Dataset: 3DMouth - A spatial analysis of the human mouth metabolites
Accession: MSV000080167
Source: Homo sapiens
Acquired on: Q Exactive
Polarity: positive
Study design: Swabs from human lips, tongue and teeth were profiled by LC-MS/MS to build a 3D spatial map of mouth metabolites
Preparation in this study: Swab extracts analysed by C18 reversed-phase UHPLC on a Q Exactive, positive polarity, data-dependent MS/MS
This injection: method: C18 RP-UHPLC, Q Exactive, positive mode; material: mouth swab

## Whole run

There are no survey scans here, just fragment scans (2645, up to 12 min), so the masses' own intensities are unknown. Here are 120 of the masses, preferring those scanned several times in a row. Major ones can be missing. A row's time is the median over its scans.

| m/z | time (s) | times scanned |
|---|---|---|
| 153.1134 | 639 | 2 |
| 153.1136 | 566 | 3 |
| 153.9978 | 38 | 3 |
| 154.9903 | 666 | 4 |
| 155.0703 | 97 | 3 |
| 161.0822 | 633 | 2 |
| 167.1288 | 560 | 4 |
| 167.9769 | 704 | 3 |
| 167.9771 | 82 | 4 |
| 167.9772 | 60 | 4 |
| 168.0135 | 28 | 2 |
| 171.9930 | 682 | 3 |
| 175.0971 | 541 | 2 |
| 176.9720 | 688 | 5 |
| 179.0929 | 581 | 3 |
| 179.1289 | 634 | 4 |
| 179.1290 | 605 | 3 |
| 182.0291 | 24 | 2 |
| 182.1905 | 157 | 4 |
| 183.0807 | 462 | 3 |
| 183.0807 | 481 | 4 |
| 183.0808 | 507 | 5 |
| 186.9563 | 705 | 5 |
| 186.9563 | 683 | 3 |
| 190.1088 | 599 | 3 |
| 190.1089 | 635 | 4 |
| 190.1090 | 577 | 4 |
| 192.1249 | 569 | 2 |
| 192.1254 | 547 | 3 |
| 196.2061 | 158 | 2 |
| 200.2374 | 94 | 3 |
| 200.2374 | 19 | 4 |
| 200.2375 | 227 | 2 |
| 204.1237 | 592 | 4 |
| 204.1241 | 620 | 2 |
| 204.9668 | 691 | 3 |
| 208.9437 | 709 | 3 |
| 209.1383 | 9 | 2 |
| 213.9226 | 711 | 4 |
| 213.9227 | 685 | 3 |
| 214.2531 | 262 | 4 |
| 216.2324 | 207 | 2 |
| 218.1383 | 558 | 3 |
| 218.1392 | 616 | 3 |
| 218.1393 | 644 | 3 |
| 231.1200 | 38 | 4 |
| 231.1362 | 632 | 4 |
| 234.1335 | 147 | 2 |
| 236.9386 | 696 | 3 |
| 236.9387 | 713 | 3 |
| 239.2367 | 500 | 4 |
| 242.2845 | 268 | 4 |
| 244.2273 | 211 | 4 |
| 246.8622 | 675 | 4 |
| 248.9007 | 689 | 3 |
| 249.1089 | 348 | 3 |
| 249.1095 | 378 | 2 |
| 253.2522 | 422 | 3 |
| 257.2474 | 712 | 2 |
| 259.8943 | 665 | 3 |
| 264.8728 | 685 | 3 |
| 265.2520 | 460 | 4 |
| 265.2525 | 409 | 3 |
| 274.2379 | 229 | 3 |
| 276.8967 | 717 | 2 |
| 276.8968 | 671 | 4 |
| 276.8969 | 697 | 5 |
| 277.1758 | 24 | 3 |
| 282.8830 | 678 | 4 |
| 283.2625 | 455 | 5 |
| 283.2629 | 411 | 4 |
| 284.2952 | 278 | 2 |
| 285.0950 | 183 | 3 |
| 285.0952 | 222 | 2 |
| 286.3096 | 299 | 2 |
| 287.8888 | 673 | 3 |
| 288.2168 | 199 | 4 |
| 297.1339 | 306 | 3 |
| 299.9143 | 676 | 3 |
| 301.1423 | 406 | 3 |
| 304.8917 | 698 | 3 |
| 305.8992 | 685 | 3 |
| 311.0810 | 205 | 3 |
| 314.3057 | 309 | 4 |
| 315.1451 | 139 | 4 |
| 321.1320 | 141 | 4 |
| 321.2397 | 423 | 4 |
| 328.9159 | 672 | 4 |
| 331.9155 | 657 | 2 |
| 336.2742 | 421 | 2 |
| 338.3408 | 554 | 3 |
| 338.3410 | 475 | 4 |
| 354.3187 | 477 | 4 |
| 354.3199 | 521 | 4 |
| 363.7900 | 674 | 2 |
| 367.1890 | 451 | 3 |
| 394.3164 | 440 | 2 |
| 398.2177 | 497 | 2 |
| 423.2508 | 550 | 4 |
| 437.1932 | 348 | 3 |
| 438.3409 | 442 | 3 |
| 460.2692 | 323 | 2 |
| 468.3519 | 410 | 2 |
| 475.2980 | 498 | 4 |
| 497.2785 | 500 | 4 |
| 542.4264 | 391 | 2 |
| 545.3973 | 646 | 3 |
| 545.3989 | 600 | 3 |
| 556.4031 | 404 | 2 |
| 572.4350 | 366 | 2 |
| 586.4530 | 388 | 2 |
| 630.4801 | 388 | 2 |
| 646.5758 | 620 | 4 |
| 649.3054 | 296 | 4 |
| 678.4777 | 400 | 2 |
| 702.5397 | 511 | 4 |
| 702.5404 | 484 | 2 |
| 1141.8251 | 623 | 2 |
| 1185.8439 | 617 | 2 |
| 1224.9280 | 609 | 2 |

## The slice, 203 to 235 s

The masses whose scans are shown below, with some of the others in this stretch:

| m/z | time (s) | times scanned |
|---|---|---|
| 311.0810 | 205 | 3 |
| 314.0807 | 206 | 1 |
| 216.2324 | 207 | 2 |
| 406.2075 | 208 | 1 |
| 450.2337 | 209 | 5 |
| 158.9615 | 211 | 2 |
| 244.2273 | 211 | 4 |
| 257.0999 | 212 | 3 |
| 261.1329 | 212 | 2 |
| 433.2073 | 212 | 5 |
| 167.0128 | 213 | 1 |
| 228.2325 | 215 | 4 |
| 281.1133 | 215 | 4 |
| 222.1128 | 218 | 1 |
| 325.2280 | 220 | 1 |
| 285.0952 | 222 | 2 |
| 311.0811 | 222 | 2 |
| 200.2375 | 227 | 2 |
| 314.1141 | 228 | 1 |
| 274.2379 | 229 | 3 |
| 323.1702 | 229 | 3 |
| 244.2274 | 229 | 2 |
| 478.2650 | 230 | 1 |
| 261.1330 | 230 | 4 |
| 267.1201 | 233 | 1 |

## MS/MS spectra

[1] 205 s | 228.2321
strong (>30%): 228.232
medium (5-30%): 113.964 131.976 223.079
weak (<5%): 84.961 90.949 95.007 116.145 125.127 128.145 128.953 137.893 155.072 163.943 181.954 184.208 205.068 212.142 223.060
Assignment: Best ion formula, uncertain: C14H30NO+. This scan alone may not settle the call.

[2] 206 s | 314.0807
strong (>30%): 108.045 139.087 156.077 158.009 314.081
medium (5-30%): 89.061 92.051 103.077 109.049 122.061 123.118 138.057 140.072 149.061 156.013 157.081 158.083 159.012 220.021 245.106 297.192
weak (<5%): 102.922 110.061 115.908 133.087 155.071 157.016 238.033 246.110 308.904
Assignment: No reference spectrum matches. Tentative formulas, best first: C12H16N3O5S+ 0.41. Fragments with one fitting formula: 123.118 C9H15+, 92.051 C6H6N+, 89.061 C4H9O2+.

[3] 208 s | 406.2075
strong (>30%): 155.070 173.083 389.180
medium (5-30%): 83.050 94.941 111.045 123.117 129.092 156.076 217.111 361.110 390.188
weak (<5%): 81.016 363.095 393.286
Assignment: Peaks explained: 389.180 C18H29O9+, 173.083 C8H13O4+, 129.092 C7H13O2+, 111.045 C6H7O2+. Tentatively 1,4,7,14,17-pentaoxacyclotricosane-8,13,18,23-tetrone, O=C1CCCCC(=O)OCCOC(=O)CCCCC(=O)OCCOCCO1 or a related isomer (C18H28O9, [M+NH4]+). Likely class: Carboxylic acids and derivatives.
Structure candidates for C18H28O9 [M+NH4]+, most likely first: 0.38 1,4,7,14,17-pentaoxacyclotricosane-8,13,18,23-tetrone, O=C1CCCCC(=O)OCCOC(=O)CCCCC(=O)OCCOCCO1; 0.62 something else

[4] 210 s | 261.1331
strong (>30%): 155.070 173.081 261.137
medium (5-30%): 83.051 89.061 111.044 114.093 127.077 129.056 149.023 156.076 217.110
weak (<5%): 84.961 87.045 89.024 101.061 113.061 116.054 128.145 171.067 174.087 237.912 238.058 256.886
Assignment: Likely magnesium adduct ion: MgC12H19N3O2+.

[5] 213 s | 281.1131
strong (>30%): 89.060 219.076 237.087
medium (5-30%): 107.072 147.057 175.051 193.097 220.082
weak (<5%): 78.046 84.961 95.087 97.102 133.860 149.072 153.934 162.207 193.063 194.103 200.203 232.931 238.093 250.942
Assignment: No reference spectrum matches. Tentative formulas, best first: C13H17N2O5+ 0.49. Fragments with one fitting formula: 89.060 C4H9O2+. Commonly read as 89.060 (polyethylene glycol unit), though other structures fit.

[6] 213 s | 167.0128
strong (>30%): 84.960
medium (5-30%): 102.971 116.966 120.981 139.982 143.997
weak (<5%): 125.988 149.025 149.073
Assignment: Likely inorganic or metal-containing ion.

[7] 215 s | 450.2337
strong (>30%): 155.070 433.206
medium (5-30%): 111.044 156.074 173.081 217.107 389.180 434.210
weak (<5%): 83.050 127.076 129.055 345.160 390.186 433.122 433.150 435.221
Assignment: Assigned product ions: 433.206 C20H33O10+, 217.107 C10H17O5+, 173.081 C8H13O4+, 111.044 C6H7O2+. Likely 1,4,7,14,17,20-hexaoxacyclohexacosane-8,13,21,26-tetrone, O=C1CCCCC(=O)OCCOCCOC(=O)CCCCC(=O)OCCOCCO1 (C20H32O10, [M+NH4]+). Likely class: Carboxylic acids and derivatives.
Structure candidates for C20H32O10 [M+NH4]+, most likely first: 0.74 1,4,7,14,17,20-hexaoxacyclohexacosane-8,13,21,26-tetrone, O=C1CCCCC(=O)OCCOCCOC(=O)CCCCC(=O)OCCOCCO1; 0.26 something else

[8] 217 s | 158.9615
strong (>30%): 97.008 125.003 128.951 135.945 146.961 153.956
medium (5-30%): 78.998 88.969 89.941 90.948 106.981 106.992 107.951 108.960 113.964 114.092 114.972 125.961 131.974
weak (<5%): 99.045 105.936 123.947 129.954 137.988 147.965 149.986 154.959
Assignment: Likely salt cluster ion.

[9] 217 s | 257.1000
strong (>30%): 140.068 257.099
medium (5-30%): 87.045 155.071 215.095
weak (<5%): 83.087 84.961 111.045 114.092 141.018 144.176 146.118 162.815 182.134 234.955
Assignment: Composition C10H18NaO6+; not identified further. Another ion of the same compound would help confirm this.

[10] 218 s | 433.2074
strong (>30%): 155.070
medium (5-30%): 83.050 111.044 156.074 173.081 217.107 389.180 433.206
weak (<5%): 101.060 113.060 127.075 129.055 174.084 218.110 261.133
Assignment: Tentatively 1,4,7,14,17,20-hexaoxacyclohexacosane-8,13,21,26-tetrone, O=C1CCCCC(=O)OCCOCCOC(=O)CCCCC(=O)OCCOCCO1 (C20H32O10, [M+H]+). Likely class: Carboxylic acids and derivatives.
Structure candidates for C20H32O10 [M+H]+, most likely first: 0.67 1,4,7,14,17,20-hexaoxacyclohexacosane-8,13,21,26-tetrone, O=C1CCCCC(=O)OCCOCCOC(=O)CCCCC(=O)OCCOCCO1; 0.33 something else

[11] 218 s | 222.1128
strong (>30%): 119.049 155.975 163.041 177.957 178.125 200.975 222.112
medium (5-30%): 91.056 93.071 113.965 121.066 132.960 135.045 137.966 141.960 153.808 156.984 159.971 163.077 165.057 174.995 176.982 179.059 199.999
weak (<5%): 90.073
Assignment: Fragment formulas: 178.125 C11H16NO+, 163.041 C9H7O3+, 119.049 C8H7O+. Composition C12H16NO3+; not identified further. Some main peaks are unassigned, so the spectrum may be mixed.

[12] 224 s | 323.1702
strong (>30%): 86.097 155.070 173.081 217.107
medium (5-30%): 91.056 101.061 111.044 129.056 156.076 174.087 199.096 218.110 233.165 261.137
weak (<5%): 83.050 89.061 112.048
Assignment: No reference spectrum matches. No confident formula. Fragments with one fitting formula: 91.056 C7H7+, 86.097 C5H12N+. Commonly read as 91.056 (benzyl or tropylium), 86.097 (leucine or isoleucine immonium), though other structures fit.

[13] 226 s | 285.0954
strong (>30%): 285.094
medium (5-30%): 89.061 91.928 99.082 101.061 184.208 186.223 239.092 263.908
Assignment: Best ion formula, uncertain: C11H18NaO7+. Another ion of the same compound would help confirm this.

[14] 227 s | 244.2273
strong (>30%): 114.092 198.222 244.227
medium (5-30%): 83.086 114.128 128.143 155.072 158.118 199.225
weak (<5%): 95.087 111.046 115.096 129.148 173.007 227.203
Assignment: C14H30NO2+; most likely C14H29NO2 as [M+H]+. No structure assigned. Likely class: Carboxylic acids and derivatives. This scan alone may not settle the call.

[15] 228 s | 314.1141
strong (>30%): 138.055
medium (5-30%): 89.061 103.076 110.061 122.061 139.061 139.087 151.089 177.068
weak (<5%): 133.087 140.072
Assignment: Best ion formula, uncertain: C16H16N3O4+. Another ion of the same compound would help confirm this.

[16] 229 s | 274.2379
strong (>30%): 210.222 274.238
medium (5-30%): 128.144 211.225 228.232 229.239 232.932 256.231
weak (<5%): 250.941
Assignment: Best ion formula, uncertain: C15H32NO3+. This scan alone may not settle the call.

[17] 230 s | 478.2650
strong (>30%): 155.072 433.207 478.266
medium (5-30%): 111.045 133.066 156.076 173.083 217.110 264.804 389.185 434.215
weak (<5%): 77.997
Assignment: Best ion formula, uncertain: C22H40NO10+. Another ion of the same compound would help confirm this.

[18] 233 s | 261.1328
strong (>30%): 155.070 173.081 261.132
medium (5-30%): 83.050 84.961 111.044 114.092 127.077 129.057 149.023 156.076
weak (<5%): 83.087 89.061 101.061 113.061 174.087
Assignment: Likely magnesium adduct ion: MgC12H19N3O2+.

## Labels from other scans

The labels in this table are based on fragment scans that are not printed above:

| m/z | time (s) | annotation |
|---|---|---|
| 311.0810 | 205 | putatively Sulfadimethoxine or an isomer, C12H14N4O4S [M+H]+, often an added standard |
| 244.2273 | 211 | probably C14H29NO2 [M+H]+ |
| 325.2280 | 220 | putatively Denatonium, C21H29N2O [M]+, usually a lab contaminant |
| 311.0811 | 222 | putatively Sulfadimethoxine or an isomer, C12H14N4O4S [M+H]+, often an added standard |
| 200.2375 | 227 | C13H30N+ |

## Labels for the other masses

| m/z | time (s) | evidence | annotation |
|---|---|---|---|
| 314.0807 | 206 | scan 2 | unassigned |
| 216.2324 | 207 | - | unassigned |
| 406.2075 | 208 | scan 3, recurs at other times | tentatively 1,4,7,14,17-pentaoxacyclotricosane-8,13,18,23-tetrone or an isomer, C18H28O9 [M+NH4]+, usually a lab contaminant (perhaps background, or a peak's tail) |
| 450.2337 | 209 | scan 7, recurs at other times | likely 1,4,7,14,17,20-hexaoxacyclohexacosane-8,13,21,26-tetrone, C20H32O10 [M+NH4]+, usually a lab contaminant (perhaps background, or a peak's tail) |
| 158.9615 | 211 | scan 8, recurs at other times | probably a salt cluster ion (perhaps background, or a peak's tail) |
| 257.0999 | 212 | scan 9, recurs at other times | probably C10H18NaO6+ (perhaps background, or a peak's tail) |
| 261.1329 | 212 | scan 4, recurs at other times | probably a magnesium adduct ion (perhaps background, or a peak's tail) |
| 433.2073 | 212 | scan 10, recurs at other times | tentatively 1,4,7,14,17,20-hexaoxacyclohexacosane-8,13,21,26-tetrone, C20H32O10 [M+H]+, usually a lab contaminant (perhaps background, or a peak's tail) |
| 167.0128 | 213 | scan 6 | probably an inorganic or metal-containing ion |
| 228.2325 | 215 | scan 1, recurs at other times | tentatively C14H30NO+ (perhaps background, or a peak's tail) |
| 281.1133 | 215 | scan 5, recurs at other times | unassigned (perhaps background, or a peak's tail) |
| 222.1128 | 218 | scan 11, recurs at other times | probably C12H16NO3+ (the spectrum may be mixed) (perhaps background, or a peak's tail) |
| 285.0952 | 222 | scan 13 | tentatively C11H18NaO7+ |
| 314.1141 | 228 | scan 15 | tentatively C16H16N3O4+ |
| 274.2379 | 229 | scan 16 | tentatively C15H32NO3+ |
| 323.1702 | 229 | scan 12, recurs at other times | unassigned (perhaps background, or a peak's tail) |
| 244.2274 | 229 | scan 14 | probably C14H29NO2 [M+H]+ |
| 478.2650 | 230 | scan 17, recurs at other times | tentatively C22H40NO10+ (perhaps background, or a peak's tail) |
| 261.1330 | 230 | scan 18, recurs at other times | probably a magnesium adduct ion (perhaps background, or a peak's tail) |
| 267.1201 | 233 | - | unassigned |